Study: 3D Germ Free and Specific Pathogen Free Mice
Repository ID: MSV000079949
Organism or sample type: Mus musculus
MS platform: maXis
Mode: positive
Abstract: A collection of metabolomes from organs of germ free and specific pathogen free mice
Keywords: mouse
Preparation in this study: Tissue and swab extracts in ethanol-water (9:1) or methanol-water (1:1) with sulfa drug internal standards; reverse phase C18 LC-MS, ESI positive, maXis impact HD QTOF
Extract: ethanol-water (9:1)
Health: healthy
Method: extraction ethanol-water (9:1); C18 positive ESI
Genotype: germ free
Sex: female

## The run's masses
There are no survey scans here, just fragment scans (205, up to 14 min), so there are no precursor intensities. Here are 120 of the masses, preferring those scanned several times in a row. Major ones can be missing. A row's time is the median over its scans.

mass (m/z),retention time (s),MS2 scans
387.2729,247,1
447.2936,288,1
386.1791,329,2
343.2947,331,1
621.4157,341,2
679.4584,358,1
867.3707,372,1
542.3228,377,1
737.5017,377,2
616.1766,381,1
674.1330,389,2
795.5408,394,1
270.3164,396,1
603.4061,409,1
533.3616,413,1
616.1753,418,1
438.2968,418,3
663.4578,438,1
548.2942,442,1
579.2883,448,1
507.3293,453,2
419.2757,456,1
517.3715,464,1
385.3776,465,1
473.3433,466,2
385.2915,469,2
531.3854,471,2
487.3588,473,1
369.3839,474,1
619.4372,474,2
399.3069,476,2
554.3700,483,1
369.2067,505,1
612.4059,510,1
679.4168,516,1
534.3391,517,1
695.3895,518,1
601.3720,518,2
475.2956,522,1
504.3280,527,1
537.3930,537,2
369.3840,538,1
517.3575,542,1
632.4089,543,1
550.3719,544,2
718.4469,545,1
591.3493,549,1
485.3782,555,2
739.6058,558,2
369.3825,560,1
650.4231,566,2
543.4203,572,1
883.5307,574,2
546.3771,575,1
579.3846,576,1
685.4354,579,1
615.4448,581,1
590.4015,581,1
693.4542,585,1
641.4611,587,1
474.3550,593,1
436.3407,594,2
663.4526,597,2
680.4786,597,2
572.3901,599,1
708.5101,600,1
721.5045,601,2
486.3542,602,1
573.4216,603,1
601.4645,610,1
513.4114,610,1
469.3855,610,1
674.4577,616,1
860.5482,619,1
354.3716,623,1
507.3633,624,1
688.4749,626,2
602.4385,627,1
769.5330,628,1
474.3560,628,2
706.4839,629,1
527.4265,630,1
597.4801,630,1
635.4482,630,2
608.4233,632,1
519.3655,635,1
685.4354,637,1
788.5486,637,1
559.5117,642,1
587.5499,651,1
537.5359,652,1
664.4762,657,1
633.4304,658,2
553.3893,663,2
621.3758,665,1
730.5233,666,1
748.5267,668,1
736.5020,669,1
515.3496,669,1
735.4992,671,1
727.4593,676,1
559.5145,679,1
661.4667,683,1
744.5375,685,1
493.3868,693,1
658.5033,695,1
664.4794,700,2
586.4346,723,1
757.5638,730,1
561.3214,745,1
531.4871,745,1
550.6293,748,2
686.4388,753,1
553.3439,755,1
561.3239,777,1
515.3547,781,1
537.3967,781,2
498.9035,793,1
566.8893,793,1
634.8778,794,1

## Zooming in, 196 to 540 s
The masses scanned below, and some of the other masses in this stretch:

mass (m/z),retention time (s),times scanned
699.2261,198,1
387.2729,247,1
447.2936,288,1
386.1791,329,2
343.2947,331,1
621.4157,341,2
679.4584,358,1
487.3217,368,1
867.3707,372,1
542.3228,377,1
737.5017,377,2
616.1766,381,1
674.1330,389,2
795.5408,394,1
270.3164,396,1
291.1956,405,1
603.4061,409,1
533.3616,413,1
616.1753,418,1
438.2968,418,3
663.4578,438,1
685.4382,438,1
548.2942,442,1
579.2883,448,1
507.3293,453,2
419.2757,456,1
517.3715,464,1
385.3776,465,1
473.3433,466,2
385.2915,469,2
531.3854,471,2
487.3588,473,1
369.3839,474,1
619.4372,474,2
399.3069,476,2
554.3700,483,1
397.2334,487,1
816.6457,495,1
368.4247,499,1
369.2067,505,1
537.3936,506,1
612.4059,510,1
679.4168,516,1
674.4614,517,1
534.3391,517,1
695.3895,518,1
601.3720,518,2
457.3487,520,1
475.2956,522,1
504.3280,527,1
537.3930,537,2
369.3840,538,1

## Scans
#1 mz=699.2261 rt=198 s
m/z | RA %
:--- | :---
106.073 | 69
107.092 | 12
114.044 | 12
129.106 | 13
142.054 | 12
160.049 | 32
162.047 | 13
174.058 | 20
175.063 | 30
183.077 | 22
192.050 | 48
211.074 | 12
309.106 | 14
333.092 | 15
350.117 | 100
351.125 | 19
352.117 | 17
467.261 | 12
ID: Tentative composition C32H39N6O8S2+.
Peaks:
- 160.049 C6H4N6+•
- 174.058 C7H12NO2S+
- 175.063 C10H9NO2+•
- 183.077 C8H11N2O3+

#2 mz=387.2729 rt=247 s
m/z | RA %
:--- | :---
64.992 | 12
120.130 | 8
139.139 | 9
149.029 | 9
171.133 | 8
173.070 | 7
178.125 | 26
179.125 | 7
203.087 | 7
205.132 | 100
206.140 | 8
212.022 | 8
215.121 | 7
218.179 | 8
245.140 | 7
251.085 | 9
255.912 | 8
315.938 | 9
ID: The ion is C20H36N4NaO2+. A better scan would help confirm this.
Peaks:
- 173.070 C10H9N2O+

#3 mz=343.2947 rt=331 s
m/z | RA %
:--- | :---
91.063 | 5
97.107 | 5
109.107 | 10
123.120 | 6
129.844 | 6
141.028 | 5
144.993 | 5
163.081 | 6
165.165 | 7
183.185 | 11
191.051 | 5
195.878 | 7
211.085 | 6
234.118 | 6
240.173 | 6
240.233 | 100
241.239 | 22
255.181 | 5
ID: The ion is C19H39N2O3+. Likely class: Carboxylic acids and derivatives.
Peaks:
- 183.185 C11H23N2+
- 240.233 C15H30NO+

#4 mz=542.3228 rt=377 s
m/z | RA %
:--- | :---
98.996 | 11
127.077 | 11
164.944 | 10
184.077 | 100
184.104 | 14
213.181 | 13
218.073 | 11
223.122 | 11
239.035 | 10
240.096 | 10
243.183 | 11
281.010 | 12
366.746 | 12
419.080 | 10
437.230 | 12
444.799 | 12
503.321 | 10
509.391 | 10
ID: A weak lead: LPC 20:5, C28H48NO7P, [M+H]+. A better scan would help confirm this.
Peaks:
- 98.996 C3HNO3+•
- 184.077 C12H10NO+
- 437.230 C23H36NO5P+•

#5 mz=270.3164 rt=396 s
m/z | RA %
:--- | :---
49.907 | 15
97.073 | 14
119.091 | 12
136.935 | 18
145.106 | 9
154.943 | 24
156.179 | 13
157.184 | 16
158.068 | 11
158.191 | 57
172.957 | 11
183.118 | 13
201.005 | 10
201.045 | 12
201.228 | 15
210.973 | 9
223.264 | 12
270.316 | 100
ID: Tentative composition C18H40N+. A better scan would help confirm this. Some main peaks are unassigned, so the spectrum may be mixed.

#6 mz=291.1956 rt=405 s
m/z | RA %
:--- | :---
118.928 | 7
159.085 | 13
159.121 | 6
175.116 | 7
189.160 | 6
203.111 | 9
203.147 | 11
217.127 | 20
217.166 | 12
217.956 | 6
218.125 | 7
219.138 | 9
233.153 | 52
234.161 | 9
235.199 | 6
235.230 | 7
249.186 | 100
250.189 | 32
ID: The ion is C18H27O3+.
Peaks:
- 219.138 C14H19O2+
- 233.153 C15H21O2+
- 249.186 C16H25O2+

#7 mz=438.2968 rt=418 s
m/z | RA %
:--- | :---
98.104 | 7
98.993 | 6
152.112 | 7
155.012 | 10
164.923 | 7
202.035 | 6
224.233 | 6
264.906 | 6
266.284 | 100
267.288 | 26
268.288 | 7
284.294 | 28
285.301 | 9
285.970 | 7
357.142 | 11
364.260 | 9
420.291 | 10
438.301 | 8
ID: A weak lead: LPE O-16:1, C21H44NO6P, [M+H]+.
Peaks:
- 266.284 C18H36N+
- 284.294 C18H38NO+
- 364.260 C18H39NO4P+
- 438.301 C21H45NO6P+ (precursor)

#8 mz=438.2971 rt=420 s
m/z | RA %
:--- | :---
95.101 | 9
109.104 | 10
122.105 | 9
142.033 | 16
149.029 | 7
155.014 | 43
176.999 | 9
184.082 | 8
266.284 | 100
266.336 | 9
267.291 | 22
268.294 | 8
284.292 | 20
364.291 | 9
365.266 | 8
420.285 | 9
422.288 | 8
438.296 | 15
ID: The ion is C21H45NO6P+.
Peaks:
- 266.284 C18H36N+
- 420.285 C21H43NO5P+
- 438.296 C21H45NO6P+ (precursor)

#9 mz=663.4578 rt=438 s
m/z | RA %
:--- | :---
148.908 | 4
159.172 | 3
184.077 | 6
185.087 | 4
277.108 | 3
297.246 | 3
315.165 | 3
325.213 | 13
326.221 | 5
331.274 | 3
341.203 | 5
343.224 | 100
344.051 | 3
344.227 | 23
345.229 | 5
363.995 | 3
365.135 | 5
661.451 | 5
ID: The ion is C40H64NaO6+. A better scan would help confirm this.
Peaks:
- 325.213 C20H30NaO2+
- 343.224 C20H32NaO3+
- 365.135 C20H22NaO5+

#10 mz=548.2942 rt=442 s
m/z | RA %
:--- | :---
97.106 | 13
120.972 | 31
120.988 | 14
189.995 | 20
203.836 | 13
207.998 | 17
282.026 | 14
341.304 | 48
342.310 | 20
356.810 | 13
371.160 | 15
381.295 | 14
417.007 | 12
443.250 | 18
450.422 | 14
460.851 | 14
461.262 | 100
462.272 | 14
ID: The ion is C24H48NNaO9P+.

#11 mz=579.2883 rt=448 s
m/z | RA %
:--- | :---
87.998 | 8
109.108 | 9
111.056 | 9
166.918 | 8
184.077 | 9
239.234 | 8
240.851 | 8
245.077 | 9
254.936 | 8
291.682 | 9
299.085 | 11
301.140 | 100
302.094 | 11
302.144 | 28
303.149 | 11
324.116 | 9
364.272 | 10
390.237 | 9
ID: Tentative composition C32H44NaO8+. A better scan would help confirm this.
Peaks:
- 245.077 C12H14NaO4+
- 301.140 C16H22NaO4+
- 302.094 C20H14O3+•

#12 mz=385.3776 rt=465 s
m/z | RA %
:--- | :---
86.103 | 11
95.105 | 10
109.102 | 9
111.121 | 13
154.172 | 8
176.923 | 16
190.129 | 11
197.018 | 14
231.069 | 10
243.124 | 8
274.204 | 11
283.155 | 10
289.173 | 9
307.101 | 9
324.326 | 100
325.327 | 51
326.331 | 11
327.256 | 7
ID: Tentative composition C23H49N2O2+. A better scan would help confirm this. Some main peaks are unassigned, so the spectrum may be mixed.

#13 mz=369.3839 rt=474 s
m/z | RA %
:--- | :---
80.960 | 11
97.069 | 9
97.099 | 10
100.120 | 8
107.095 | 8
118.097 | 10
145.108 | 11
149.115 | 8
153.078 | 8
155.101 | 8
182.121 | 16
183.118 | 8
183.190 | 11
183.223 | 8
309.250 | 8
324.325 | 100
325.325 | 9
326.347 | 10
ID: Tentative composition C23H49N2O+.
Peaks:
- 324.325 C21H42NO+
Structure candidates for C23H48N2O [M+H]+, most likely first:
- Stearamidopropyl dimethylamine, CCCCCCCCCCCCCCCCCC(=O)NCCCN(C)C: 0.32
- N-[3-(dimethylamino)propyl]-16-methylheptadecanamide, CC(C)CCCCCCCCCCCCCCC(=O)NCCCN(C)C: 0.20
- N-[1-(dimethylamino)propan-2-yl]octadecanamide, CCCCCCCCCCCCCCCCCC(=O)NC(C)CN(C)C: 0.07
- other: 0.41

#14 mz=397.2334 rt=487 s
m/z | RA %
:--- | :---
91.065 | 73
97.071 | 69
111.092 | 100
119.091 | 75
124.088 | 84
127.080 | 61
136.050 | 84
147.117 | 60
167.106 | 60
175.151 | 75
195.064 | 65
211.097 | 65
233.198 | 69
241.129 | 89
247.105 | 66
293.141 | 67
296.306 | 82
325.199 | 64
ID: Low-mass fragments fit 147.117 C11H15+, 111.092 C6H11N2+.

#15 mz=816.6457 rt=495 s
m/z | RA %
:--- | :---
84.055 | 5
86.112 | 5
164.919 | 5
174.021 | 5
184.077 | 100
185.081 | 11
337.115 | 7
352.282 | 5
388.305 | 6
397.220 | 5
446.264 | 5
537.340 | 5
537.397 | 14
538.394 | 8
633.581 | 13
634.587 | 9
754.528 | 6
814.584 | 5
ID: Ion C46H91NO8P+, likely [M+H]+ of C46H90NO8P; structure open. Likely class: Glycerophospholipids.
Peaks:
- 184.077 C12H10NO+
- 388.305 C21H42NO5+
- 446.264 C22H41NO6P+
- 633.581 C41H77O4+
- 634.587 C37H81NO4P+

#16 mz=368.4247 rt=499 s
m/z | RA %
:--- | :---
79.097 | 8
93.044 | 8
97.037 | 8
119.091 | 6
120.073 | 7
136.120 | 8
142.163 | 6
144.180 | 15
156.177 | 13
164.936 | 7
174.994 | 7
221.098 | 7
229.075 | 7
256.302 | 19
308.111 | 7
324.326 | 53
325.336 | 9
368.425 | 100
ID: Tentative composition C25H54N+. Some main peaks are unassigned, so the spectrum may be mixed.

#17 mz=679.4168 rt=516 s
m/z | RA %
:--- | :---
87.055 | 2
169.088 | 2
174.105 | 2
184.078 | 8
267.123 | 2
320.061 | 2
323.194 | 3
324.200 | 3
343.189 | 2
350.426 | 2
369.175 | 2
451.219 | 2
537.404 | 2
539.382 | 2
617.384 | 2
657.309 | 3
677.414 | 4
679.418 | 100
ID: Tentative composition C39H60NaO8+. Another ion of the same compound would help confirm this.

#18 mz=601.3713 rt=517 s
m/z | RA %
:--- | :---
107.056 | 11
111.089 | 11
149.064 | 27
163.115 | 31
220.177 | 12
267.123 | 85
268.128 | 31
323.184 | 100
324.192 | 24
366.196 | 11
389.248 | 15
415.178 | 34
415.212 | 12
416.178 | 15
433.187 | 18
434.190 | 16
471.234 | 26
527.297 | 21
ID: Ion C35H53O8+, likely [M+H]+ of C35H52O8; structure open. A better scan would help confirm this.
Peaks:
- 267.123 C14H19O5+
- 323.184 C18H27O5+
- 324.192 C18H28O5+•
- 415.212 C24H31O6+
- 433.187 C23H29O8+
- 527.297 C31H43O7+

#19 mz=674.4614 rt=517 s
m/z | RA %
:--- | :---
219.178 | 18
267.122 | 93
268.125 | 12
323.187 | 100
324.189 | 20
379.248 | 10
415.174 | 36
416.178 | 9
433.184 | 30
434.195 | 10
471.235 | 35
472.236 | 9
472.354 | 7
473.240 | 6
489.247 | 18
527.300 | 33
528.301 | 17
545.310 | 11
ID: Likely CC(C)(C)c1cc(CCC(=O)OCC(CO)(CO)COC(=O)CCc2cc(C(C)(C)C)c(O)c(C(C)(C)C)c2)cc(C(C)(C)C)c1O (C39H60O8, [M+NH4]+).
Peaks:
- 267.122 C14H19O5+
- 323.187 C18H27O5+
- 379.248 C22H35O5+
- 433.184 C23H29O8+
- 434.195 C23H30O8+•
- 489.247 C27H37O8+
- 545.310 C31H45O8+
Structure candidates for C39H60O8 [M+NH4]+, most likely first:
- CC(C)(C)c1cc(CCC(=O)OCC(CO)(CO)COC(=O)CCc2cc(C(C)(C)C)c(O)c(C(C)(C)C)c2)cc(C(C)(C)C)c1O: 0.77
- other: 0.23

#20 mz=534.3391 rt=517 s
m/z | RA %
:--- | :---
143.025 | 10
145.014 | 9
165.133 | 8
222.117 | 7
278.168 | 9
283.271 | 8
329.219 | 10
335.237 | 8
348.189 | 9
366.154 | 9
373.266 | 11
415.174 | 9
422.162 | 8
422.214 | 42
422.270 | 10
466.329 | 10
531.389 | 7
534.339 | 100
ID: Unassigned.

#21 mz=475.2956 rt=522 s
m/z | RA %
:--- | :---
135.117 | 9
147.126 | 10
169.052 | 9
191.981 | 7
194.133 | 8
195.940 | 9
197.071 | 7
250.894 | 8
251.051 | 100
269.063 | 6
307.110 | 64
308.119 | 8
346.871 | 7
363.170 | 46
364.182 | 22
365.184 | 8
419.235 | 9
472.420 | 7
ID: Tentative composition C28H44O4P+.
Peaks:
- 135.117 C10H15+
- 307.110 C16H20O4P+
- 363.170 C20H28O4P+
- 364.182 C20H29O4P+•
- 419.235 C24H36O4P+
Structure candidates for C28H43O4P [M+H]+, most likely first:
- CC(C)(C)CC(C)(C)c1ccc(OP(=O)(O)Oc2ccc(C(C)(C)CC(C)(C)C)cc2)cc1: 0.19
- bis(4-tert-butylphenyl) 2-ethylhexyl phosphate, CCCCC(CC)COP(=O)(Oc1ccc(C(C)(C)C)cc1)Oc1ccc(C(C)(C)C)cc1: 0.15
- bis(2,4-ditert-butylphenyl) hydrogen phosphate, CC(C)(C)c1ccc(OP(=O)(O)Oc2ccc(C(C)(C)C)cc2C(C)(C)C)c(C(C)(C)C)c1: 0.05
- bis(4-octylphenyl) hydrogen phosphate, CCCCCCCCc1ccc(OP(=O)(O)Oc2ccc(CCCCCCCC)cc2)cc1: 0.03
- other: 0.58

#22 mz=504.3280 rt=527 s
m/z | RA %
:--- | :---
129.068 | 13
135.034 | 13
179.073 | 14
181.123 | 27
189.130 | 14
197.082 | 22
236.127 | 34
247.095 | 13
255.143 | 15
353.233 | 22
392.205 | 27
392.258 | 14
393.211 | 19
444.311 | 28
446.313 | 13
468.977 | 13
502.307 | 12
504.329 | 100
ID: Tentative composition C27H47NNaO6+. A better scan would help confirm this.
Peaks:
- 179.073 C13H9N+•
- 181.123 C11H17O2+
- 197.082 C13H11NO+•
- 247.095 C12H16NaO4+
- 353.233 C20H33O5+
- 392.205 C19H31NNaO6+
- 393.211 C19H32NNaO6+•
- 444.311 C27H42NO4+
- 504.329 C27H47NNaO6+ (precursor)

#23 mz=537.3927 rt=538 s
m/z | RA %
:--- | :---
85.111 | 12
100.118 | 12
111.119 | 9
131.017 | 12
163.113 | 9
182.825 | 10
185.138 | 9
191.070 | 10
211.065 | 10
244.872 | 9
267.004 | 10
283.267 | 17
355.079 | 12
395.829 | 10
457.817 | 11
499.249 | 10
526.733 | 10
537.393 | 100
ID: Tentative composition C35H53O4+.

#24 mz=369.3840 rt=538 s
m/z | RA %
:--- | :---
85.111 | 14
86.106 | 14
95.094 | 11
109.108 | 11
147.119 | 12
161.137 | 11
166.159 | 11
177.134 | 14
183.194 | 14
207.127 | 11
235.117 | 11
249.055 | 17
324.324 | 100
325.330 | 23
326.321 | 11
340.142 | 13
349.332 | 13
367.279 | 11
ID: The ion is C23H49N2O+. A better scan would help confirm this.

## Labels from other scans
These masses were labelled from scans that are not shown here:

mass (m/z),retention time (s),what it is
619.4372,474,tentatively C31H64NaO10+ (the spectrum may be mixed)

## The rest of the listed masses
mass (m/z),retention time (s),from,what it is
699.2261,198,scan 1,tentatively C32H39N6O8S2+
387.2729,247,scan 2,probably C20H36N4NaO2+
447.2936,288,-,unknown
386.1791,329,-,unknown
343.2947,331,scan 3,C19H39N2O3+
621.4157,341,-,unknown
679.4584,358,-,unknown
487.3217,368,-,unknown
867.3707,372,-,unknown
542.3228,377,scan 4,"tentatively LPC 20:5, C28H48NO7P [M+H]+"
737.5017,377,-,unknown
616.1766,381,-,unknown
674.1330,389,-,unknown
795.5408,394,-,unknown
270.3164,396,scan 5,tentatively C18H40N+ (the spectrum may be mixed)
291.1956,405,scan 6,C18H27O3+
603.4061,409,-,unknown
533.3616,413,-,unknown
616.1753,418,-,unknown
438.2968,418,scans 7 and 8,"tentatively LPE O-16:1, C21H44NO6P [M+H]+"
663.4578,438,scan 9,probably C40H64NaO6+
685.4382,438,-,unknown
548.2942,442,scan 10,probably C24H48NNaO9P+
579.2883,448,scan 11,tentatively C32H44NaO8+
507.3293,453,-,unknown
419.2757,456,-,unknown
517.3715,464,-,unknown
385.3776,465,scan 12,tentatively C23H49N2O2+ (the spectrum may be mixed)
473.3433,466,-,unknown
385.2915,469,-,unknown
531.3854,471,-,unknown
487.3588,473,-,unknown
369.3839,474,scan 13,tentatively C23H49N2O+
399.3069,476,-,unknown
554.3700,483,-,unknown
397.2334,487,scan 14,unknown
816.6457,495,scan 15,probably C46H90NO8P [M+H]+
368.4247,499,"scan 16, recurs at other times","tentatively C25H54N+ (the spectrum may be mixed) (perhaps background, or a peak's tail)"
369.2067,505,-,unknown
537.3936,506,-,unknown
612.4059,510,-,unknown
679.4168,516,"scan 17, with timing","probably [M+Na]+ of the molecule that gives 674.4614 (C39H60O8), usually a lab contaminant"
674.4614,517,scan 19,"likely CC(C)(C)c1cc(CCC(=O)OCC(CO)(CO)COC(=O)CCc2cc(C(C)(C)C)c(O)c(C(C)(C)C)c2)cc(C(C)(C)C)c1O, C39H60O8 [M+NH4]+, usually a lab contaminant"
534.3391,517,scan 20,unknown
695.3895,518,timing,"probably [M+K]+ of the molecule that gives 674.4614 (C39H60O8), usually a lab contaminant"
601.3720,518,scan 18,probably C35H52O8 [M+H]+
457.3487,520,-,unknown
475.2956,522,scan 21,tentatively C28H44O4P+
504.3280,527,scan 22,tentatively C27H47NNaO6+
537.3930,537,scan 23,tentatively C35H53O4+
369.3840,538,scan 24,probably C23H49N2O+

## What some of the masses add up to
- At 517 s, 3 masses probably come from one molecule, likely CC(C)(C)c1cc(CCC(=O)OCC(CO)(CO)COC(=O)CCc2cc(C(C)(C)C)c(O)c(C(C)(C)C)c2)cc(C(C)(C)C)c1O (C39H60O8), usually a lab contaminant: 674.4614 [M+NH4]+, 679.4168 [M+Na]+ and 695.3895 [M+K]+.